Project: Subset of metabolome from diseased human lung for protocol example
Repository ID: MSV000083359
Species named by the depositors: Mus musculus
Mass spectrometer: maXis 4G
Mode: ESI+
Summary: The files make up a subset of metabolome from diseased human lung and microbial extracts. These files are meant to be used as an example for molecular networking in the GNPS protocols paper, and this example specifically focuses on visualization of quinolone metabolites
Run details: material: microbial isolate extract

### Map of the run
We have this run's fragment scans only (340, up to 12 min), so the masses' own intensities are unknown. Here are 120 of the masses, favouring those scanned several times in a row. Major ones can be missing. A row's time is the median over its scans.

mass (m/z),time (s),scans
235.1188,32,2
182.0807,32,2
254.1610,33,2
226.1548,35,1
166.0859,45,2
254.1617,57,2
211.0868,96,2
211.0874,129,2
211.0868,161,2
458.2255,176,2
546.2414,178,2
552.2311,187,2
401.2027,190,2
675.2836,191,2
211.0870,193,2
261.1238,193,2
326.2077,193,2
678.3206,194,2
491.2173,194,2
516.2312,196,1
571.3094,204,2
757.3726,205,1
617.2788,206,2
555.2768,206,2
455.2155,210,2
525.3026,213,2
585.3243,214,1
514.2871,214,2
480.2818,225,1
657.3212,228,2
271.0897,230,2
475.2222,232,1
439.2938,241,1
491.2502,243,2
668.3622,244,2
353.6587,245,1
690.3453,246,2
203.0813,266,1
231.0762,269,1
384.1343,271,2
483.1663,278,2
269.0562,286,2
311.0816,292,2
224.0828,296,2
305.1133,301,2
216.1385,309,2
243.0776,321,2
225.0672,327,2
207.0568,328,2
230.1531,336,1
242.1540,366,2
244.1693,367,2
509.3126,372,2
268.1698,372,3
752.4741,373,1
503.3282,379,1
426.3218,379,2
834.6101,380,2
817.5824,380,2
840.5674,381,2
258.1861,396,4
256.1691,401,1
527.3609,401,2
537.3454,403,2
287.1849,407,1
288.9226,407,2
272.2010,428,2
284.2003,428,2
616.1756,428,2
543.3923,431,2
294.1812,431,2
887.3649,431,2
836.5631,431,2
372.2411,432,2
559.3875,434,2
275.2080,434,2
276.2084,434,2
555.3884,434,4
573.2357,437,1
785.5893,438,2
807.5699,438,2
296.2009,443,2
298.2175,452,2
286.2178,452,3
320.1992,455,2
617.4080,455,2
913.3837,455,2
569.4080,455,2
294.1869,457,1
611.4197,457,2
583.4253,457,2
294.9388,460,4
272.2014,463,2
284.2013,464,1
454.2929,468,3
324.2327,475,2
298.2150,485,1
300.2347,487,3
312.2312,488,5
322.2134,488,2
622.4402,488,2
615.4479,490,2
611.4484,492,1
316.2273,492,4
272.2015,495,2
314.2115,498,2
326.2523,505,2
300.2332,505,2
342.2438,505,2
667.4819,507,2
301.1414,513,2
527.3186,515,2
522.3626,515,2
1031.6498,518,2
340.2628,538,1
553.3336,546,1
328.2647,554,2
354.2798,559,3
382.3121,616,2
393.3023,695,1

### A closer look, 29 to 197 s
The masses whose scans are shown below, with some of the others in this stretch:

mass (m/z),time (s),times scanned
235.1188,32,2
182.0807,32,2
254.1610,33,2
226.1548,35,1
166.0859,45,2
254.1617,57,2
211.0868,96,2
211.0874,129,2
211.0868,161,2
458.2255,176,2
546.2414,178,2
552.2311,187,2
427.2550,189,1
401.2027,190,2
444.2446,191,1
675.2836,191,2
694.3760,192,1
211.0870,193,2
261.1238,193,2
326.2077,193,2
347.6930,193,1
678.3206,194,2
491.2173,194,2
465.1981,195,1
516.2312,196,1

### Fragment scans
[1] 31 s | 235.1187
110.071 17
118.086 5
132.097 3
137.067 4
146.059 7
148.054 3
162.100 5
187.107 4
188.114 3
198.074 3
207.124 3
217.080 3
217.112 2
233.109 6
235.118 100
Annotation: [M+H]+ of C11H14N4O2; a weak lead is Cyclo(his-pro), O=C1C(Cc2cnc[nH]2)N=C(O)C2CCCN12 or something close to it.

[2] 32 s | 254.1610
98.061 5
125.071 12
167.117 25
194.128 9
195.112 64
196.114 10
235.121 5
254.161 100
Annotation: [M+H]+ of C11H19N5O2; a weak lead is Verpacamide A, NC(N)=NCCCC1NC(=O)C2CCCN2C1=O or something close to it. Class: Carboxylic acids and derivatives.
Annotated peaks: 98.061 C5H8NO+ | 125.071 C6H9N2O+ | 167.117 C9H15N2O+ | 194.128 C10H16N3O+ | 195.112 C10H15N2O2+ | 254.161 precursor

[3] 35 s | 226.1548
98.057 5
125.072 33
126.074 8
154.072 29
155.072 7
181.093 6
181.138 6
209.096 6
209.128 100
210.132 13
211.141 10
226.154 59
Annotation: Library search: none. Formula candidates: C11H20N3O2+, score 0.87. If right, neutral C11H19N3O2, [M+H]+. Under C11H20N3O2+: assigned ions: 209.128 C11H17N2O2+, 125.072 C6H9N2O+. Mass differences fit NH3 to 209.128.

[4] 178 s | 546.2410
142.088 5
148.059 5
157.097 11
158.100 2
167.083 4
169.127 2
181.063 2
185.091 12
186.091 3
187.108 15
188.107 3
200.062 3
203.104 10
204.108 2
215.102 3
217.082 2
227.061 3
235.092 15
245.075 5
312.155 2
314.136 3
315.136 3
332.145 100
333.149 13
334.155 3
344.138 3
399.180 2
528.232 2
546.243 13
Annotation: Ion C22H36N5O11+, likely [M+H]+ of C22H35N5O11; structure open.
Candidates for C22H35N5O11 [M+H]+, with the chance of each: CC(C)C(NC(=O)C(N)CC(=O)O)C(=O)N1CCCC1C(=O)NC(CO)C(=O)NC(CCC(=O)O)C(=O)O (in silico) 22% | other 78%
Annotated peaks: 148.059 C5H10NO4+ | 157.097 C7H13N2O2+ | 185.091 C8H13N2O3+ | 187.108 C8H15N2O3+ | 235.092 C8H15N2O6+ | 245.075 C9H13N2O6+ | 546.243 precursor

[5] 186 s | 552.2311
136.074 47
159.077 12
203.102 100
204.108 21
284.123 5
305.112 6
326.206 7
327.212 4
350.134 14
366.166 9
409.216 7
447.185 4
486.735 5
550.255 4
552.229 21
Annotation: [M+H]+ of C24H33N5O10; a weak lead is CC(NC(=O)C(N)CC(=O)O)C(=O)NC(Cc1ccc(O)cc1)C(=O)N1CCCC1C(=O)NC(CO)C(=O)O or something close to it.
Annotated peaks: 159.077 C6H11N2O3+ | 203.102 C8H15N2O4+ | 284.123 C12H18N3O5+ | 305.112 C15H17N2O5+ | 350.134 C16H20N3O6+ | 447.185 C21H27N4O7+ | 552.229 precursor

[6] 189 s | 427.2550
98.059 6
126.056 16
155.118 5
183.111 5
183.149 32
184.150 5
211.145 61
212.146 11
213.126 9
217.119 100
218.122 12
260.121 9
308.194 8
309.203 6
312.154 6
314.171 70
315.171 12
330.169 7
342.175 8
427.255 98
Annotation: Ion C20H35N4O6+, likely [M+H]+ of C20H34N4O6; structure open.
Candidates for C20H34N4O6 [M+H]+, with the chance of each: CCC(C)C(N)C(=O)N1CCCC1C(=O)N1CCCC1C(=O)NC(C(=O)O)C(C)O (in silico) 8% | CC(C)CC(N)C(=O)N1CCCC1C(=O)N1CCCC1C(=O)NC(C(=O)O)C(C)O (in silico) 5% | other 87%
Annotated peaks: 98.059 C5H8NO+ | 155.118 C8H15N2O+ | 183.111 C9H15N2O2+ | 183.149 C10H19N2O+ | 211.145 C11H19N2O2+ | 213.126 C15H17O+ | 217.119 C9H17N2O4+ | 260.121 C10H18N3O5+ | 312.154 C14H22N3O5+ | 315.171 C18H23N2O3+ | 330.169 C19H24NO4+ | 427.255 precursor

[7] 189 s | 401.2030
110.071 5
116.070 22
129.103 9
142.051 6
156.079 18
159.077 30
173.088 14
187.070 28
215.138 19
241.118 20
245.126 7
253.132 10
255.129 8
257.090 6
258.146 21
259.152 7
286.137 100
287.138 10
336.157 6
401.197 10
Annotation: Ion C17H29N4O7+, likely [M+H]+ of C17H28N4O7; structure open.
Annotated peaks: 110.071 C5H8N3+ | 116.070 C5H10NO2+ | 129.103 C6H13N2O+ | 142.051 C6H8NO3+ | 156.079 C11H10N+ | 159.077 C6H11N2O3+ | 187.070 C7H11N2O4+ | 215.138 C10H19N2O3+ | 241.118 C11H17N2O4+ | 253.132 C16H17N2O+ | 255.129 C7H19N4O6+ | 286.137 C12H20N3O5+ | 336.157 C16H22N3O5+ | 401.197 precursor

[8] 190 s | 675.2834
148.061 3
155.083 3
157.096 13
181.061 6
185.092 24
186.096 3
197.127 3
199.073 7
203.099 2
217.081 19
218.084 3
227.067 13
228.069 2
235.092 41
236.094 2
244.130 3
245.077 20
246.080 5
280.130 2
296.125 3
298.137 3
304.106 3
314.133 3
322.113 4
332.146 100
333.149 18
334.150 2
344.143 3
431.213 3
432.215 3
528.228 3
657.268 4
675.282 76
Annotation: Ion C27H43N6O14+, likely [M+H]+ of C27H42N6O14; structure open.
Annotated peaks: 157.096 C7H13N2O2+ | 181.061 C8H9N2O3+ | 185.092 C8H13N2O3+ | 657.268 C27H41N6O13+ | 675.282 precursor

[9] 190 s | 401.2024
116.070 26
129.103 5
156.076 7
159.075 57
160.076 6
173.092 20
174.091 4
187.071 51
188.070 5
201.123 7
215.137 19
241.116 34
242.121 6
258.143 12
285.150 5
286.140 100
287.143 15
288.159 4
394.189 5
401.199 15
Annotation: Ion C17H29N4O7+, likely [M+H]+ of C17H28N4O7; structure open.
Annotated peaks: 116.070 C5H10NO2+ | 129.103 C6H13N2O+ | 156.076 C6H10N3O2+ | 159.075 C6H11N2O3+ | 173.092 C7H13N2O3+ | 174.091 C11H12NO+ | 187.071 C7H11N2O4+ | 188.070 C11H10NO2+ | 201.123 C9H17N2O3+ | 215.137 C10H19N2O3+ | 258.143 C11H20N3O4+ | 286.140 C12H20N3O5+ | 401.199 precursor

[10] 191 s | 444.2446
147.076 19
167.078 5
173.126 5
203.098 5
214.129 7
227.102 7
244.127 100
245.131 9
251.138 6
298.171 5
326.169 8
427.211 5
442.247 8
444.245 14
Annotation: Ion C19H34N5O7+, likely [M+H]+ of C19H33N5O7; structure open.
Candidates for C19H33N5O7 [M+H]+, with the chance of each: CCC(C)C(NC(=O)C(N)CO)C(=O)N1CCCC1C(=O)NC(CCC(N)=O)C(=O)O (in silico) 13% | CC(C)CC(NC(=O)C(N)CO)C(=O)N1CCCC1C(=O)NC(CCC(N)=O)C(=O)O (in silico) 6% | other 81%
Annotated peaks: 147.076 C5H11N2O3+ | 214.129 C8H16N5O2+ | 227.102 C10H15N2O4+ | 251.138 C13H19N2O3+ | 298.171 C9H24N5O6+ | 444.245 precursor

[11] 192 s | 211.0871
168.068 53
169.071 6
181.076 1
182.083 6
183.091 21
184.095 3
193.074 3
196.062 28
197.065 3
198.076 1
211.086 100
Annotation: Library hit: Pyocyanin; C13H10N2O; [M+H]+; Cn1c2cccc(=O)c-2nc2ccccc21. No standard was run, so an isomer is possible.
Annotated peaks: 181.076 C12H9N2+ | 183.091 C12H11N2+ | 193.074 C13H9N2+ | 211.086 precursor

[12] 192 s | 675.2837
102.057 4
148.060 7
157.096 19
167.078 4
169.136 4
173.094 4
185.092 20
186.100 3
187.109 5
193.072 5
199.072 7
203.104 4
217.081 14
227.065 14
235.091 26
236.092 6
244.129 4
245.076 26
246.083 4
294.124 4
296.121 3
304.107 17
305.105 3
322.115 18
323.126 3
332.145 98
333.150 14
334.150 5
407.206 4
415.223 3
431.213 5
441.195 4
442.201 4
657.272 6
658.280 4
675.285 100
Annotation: Ion C27H43N6O14+, likely [M+H]+ of C27H42N6O14; structure open. Class: Polypeptides.
Annotated peaks: 157.096 C7H13N2O2+ | 185.092 C8H13N2O3+ | 244.129 C10H18N3O4+ | 657.272 C27H41N6O13+ | 675.285 precursor

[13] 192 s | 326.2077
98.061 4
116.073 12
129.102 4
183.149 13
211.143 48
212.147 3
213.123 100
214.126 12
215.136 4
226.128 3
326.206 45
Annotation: Ion C16H28N3O4+, likely [M+H]+ of C16H27N3O4; structure open.
Candidates for C16H27N3O4 [M+H]+, with the chance of each: Ile-Pro-Pro, CCC(C)C(N)C(=O)N1CCCC1C(=O)N1CCCC1C(=O)O 47% | Leu-Pro-Pro, CC(C)CC(N)C(=O)N1CCCC1C(=O)N1CCCC1C(=O)O 32% | other 21%
Annotated peaks: 98.061 C5H8NO+ | 129.102 C6H13N2O+ | 183.149 C10H19N2O+ | 211.143 C11H19N2O2+ | 213.123 C10H17N2O3+ | 326.206 precursor

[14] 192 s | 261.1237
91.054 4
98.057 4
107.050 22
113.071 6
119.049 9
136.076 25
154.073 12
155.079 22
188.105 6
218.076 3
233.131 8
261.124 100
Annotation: Tentative: cyclo(tyrosyl-prolyl) (C14H16N2O3, [M+H]+), O=C1NC(Cc2ccc(O)cc2)C(=O)N2CCCC12, or a close isomer.
Annotated peaks: 91.054 C7H7+ | 107.050 C7H7O+ | 113.071 C5H9N2O+ | 119.049 C8H7O+ | 136.076 C8H10NO+ | 155.079 C7H11N2O2+ | 188.105 C12H14NO+ | 261.124 precursor

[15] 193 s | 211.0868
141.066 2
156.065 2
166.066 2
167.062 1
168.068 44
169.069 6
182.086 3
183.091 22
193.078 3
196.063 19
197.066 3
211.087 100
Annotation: [M+H]+, C13H10N2O, Cn1c2cccc(=O)c-2nc2ccccc21, Pyocyanin [level 2] Stereochemistry is not determined.
Annotated peaks: 183.091 C12H11N2+ | 193.078 C13H9N2+ | 211.087 precursor

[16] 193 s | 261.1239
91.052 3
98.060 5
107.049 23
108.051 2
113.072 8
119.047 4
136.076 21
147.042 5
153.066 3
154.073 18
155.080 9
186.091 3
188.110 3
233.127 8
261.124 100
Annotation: Neutral formula C14H16N2O3 ([M+H]+); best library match cyclo(tyrosyl-prolyl), SMILES O=C1NC(Cc2ccc(O)cc2)C(=O)N2CCCC12. Regioisomers cannot be ruled out by MS2.
Annotated peaks: 98.060 C5H8NO+ | 107.049 C7H7O+ hydroxybenzyl | 113.072 C5H9N2O+ | 119.047 C8H7O+ | 136.076 C8H10NO+ tyrosine immonium | 147.042 C9H7O2+ | 153.066 C7H9N2O2+ | 155.080 C7H11N2O2+ | 233.127 C13H17N2O2+ | 261.124 precursor

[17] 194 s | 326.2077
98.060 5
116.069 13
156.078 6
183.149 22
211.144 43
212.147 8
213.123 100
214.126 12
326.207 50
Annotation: Ion C16H28N3O4+, likely [M+H]+ of C16H27N3O4; structure open.
Candidates for C16H27N3O4 [M+H]+, with the chance of each: Ile-Pro-Pro, CCC(C)C(N)C(=O)N1CCCC1C(=O)N1CCCC1C(=O)O 47% | Leu-Pro-Pro, CC(C)CC(N)C(=O)N1CCCC1C(=O)N1CCCC1C(=O)O 32% | other 21%
Annotated peaks: 98.060 C5H8NO+ | 116.069 C5H10NO2+ | 183.149 C10H19N2O+ | 211.144 C11H19N2O2+ | 213.123 C10H17N2O3+ | 326.207 precursor

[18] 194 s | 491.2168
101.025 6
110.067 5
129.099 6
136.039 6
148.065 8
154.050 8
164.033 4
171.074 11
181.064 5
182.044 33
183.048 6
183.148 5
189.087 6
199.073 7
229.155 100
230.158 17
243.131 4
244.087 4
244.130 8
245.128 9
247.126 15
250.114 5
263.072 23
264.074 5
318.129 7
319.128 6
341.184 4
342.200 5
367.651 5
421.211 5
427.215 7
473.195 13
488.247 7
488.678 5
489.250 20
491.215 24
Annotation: Ion C20H35N4O8S+, likely [M+H]+ of C20H34N4O8S; structure open.
Annotated peaks: 136.039 C7H6NO2+ | 154.050 C7H8NO3+ | 164.033 C8H6NO3+ | 182.044 C8H8NO4+ | 183.148 C10H19N2O+ | 189.087 C7H13N2O4+ | 229.155 C11H21N2O3+ | 245.128 C14H17N2O2+ | 342.200 C16H28N3O5+ | 427.215 C19H31N4O7+ | 491.215 precursor

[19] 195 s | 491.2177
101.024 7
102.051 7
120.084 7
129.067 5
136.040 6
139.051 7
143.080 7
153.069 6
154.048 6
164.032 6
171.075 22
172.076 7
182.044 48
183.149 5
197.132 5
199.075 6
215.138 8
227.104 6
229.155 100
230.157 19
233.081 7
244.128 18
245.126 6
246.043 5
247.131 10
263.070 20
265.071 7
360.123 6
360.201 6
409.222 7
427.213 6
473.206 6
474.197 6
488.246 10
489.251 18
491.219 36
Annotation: Ion C20H35N4O8S+, likely [M+H]+ of C20H34N4O8S; structure open.
Annotated peaks: 101.024 C4H5O3+ | 120.084 C5H14NS+ | 136.040 C7H6NO2+ | 139.051 C6H7N2O2+ | 143.080 C6H11N2O2+ | 171.075 C7H11N2O3+ | 182.044 C8H8NO4+ | 183.149 C10H19N2O+ | 197.132 C15H17+ | 215.138 C10H19N2O3+ | 229.155 C11H21N2O3+ | 244.128 C10H18N3O4+ | 246.043 C9H12NO5S+ | 360.201 C17H30NO7+ | 473.206 C20H33N4O7S+ | 491.219 precursor

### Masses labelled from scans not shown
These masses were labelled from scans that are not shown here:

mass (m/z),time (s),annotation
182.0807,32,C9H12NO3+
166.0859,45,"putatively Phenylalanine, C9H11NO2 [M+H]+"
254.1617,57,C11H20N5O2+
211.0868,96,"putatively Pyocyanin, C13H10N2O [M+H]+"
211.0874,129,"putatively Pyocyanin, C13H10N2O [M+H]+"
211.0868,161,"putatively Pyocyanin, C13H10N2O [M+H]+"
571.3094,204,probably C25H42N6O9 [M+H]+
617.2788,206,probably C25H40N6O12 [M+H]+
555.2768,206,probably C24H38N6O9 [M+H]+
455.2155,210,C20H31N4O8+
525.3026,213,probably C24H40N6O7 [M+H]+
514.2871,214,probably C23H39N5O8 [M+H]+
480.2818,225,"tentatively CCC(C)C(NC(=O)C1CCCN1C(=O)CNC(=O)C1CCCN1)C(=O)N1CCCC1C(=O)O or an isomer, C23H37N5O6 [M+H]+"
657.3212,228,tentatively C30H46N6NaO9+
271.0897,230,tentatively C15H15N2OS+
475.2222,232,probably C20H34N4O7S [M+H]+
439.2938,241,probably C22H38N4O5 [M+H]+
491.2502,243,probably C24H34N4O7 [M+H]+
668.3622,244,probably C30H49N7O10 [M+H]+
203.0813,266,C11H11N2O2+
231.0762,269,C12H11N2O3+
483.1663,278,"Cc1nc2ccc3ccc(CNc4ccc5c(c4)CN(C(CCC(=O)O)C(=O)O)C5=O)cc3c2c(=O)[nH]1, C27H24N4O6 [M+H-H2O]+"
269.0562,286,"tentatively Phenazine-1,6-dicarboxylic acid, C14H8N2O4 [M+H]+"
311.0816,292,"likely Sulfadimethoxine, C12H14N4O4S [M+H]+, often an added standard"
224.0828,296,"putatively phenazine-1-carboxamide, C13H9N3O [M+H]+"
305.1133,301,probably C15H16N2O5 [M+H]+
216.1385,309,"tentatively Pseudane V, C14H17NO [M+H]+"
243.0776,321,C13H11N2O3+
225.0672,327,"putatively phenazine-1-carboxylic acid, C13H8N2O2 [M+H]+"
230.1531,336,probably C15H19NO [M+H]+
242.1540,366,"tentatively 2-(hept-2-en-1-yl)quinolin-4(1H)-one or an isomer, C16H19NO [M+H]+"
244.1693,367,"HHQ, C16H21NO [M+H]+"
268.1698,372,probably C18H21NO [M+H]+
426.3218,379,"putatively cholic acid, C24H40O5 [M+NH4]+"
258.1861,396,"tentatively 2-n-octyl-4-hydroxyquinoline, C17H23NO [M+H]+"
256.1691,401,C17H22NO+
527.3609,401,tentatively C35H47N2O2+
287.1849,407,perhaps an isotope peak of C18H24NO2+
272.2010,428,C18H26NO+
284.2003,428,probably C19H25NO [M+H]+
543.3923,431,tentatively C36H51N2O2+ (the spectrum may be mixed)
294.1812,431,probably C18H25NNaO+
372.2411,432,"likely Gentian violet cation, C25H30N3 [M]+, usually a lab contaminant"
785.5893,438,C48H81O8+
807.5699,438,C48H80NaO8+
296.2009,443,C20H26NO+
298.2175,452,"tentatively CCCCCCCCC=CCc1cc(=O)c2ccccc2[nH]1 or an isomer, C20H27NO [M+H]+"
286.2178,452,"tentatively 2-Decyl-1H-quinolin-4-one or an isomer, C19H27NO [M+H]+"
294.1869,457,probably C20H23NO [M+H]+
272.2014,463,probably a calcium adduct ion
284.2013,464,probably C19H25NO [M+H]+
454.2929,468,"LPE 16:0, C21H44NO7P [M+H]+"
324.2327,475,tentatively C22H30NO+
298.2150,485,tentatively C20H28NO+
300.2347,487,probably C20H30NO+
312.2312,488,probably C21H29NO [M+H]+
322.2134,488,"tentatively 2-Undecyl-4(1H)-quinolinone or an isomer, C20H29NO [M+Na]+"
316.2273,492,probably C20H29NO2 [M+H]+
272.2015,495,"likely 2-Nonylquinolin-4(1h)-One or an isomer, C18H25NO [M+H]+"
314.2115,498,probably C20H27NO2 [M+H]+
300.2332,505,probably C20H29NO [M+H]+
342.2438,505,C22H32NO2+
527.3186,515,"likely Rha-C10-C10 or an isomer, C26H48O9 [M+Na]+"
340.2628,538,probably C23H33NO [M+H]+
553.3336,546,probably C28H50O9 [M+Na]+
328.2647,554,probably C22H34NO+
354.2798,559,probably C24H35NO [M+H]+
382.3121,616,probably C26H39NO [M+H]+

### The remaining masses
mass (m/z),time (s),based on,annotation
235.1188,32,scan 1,"tentatively Cyclo(his-pro) or an isomer, C11H14N4O2 [M+H]+"
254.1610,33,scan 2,"tentatively Verpacamide A or an isomer, C11H19N5O2 [M+H]+"
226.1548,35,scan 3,unassigned
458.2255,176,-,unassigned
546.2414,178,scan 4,probably C22H35N5O11 [M+H]+
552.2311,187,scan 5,"tentatively CC(NC(=O)C(N)CC(=O)O)C(=O)NC(Cc1ccc(O)cc1)C(=O)N1CCCC1C(=O)NC(CO)C(=O)O or an isomer, C24H33N5O10 [M+H]+"
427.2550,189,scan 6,probably C20H34N4O6 [M+H]+
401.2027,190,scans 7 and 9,probably C17H28N4O7 [M+H]+
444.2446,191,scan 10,probably C19H33N5O7 [M+H]+
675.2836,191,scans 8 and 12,probably C27H42N6O14 [M+H]+
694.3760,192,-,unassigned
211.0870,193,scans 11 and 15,"putatively Pyocyanin, C13H10N2O [M+H]+"
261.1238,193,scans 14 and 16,"putatively cyclo(tyrosyl-prolyl), C14H16N2O3 [M+H]+"
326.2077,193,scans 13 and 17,probably C16H27N3O4 [M+H]+
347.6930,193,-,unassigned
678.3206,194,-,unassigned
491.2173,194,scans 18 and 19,probably C20H34N4O8S [M+H]+
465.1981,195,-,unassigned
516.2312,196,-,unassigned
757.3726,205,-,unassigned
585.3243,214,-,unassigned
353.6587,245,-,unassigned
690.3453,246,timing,probably [M+Na]+ of the molecule that gives 668.3622 (C30H49N7O10)
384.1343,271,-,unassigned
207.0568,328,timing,probably [M+H-H2O]+ of the molecule that gives 225.0672 (putatively phenazine-1-carboxylic acid)
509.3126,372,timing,probably [2M+Na]+ of the molecule that gives 244.1693 (HHQ)
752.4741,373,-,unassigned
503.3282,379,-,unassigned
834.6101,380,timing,probably [2M+NH4]+ of the molecule that gives 426.3218 (putatively cholic acid)
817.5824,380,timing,probably [2M+H]+ of the molecule that gives 426.3218 (putatively cholic acid)
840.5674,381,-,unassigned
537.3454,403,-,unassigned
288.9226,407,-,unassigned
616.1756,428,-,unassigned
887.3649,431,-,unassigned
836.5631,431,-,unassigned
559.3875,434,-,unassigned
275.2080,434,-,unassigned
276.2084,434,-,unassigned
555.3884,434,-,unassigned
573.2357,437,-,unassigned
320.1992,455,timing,probably [M+Na]+ of the molecule that gives 298.2175 (tentatively CCCCCCCCC=CCc1cc(=O)c2ccccc2[nH]1 or an isomer)
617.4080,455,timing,probably [2M+Na]+ of the molecule that gives 298.2175 (tentatively CCCCCCCCC=CCc1cc(=O)c2ccccc2[nH]1 or an isomer)
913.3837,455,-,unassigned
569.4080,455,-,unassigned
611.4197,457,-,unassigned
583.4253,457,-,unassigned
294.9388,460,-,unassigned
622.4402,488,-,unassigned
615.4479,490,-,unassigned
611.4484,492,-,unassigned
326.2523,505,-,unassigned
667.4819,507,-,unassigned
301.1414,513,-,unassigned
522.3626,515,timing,probably [M+NH4]+ of the molecule that gives 527.3186 (likely Rha-C10-C10 or an isomer)
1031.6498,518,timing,probably [2M+Na]+ of the molecule that gives 527.3186 (likely Rha-C10-C10 or an isomer)
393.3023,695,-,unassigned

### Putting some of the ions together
- At 244 s, 2 masses probably come from one molecule, C30H49N7O10: 668.3622 [M+H]+ and 690.3453 [M+Na]+.
- At 327 s, 2 masses probably come from one molecule, putatively phenazine-1-carboxylic acid (C13H8N2O2): 225.0672 [M+H]+ and 207.0568 [M+H-H2O]+.
- At 367 s, 2 masses probably come from one molecule, HHQ (C16H21NO): 244.1693 [M+H]+ and 509.3126 [2M+Na]+.
- At 379 s, 3 masses probably come from one molecule, putatively cholic acid (C24H40O5): 426.3218 [M+NH4]+, 817.5824 [2M+H]+ and 834.6101 [2M+NH4]+.
- At 452 s, 3 masses probably come from one molecule, tentatively CCCCCCCCC=CCc1cc(=O)c2ccccc2[nH]1 or an isomer (C20H27NO): 298.2175 [M+H]+, 320.1992 [M+Na]+ and 617.4080 [2M+Na]+.
- At 515 s, 3 masses probably come from one molecule, likely Rha-C10-C10 or an isomer (C26H48O9): 527.3186 [M+Na]+, 522.3626 [M+NH4]+ and 1031.6498 [2M+Na]+.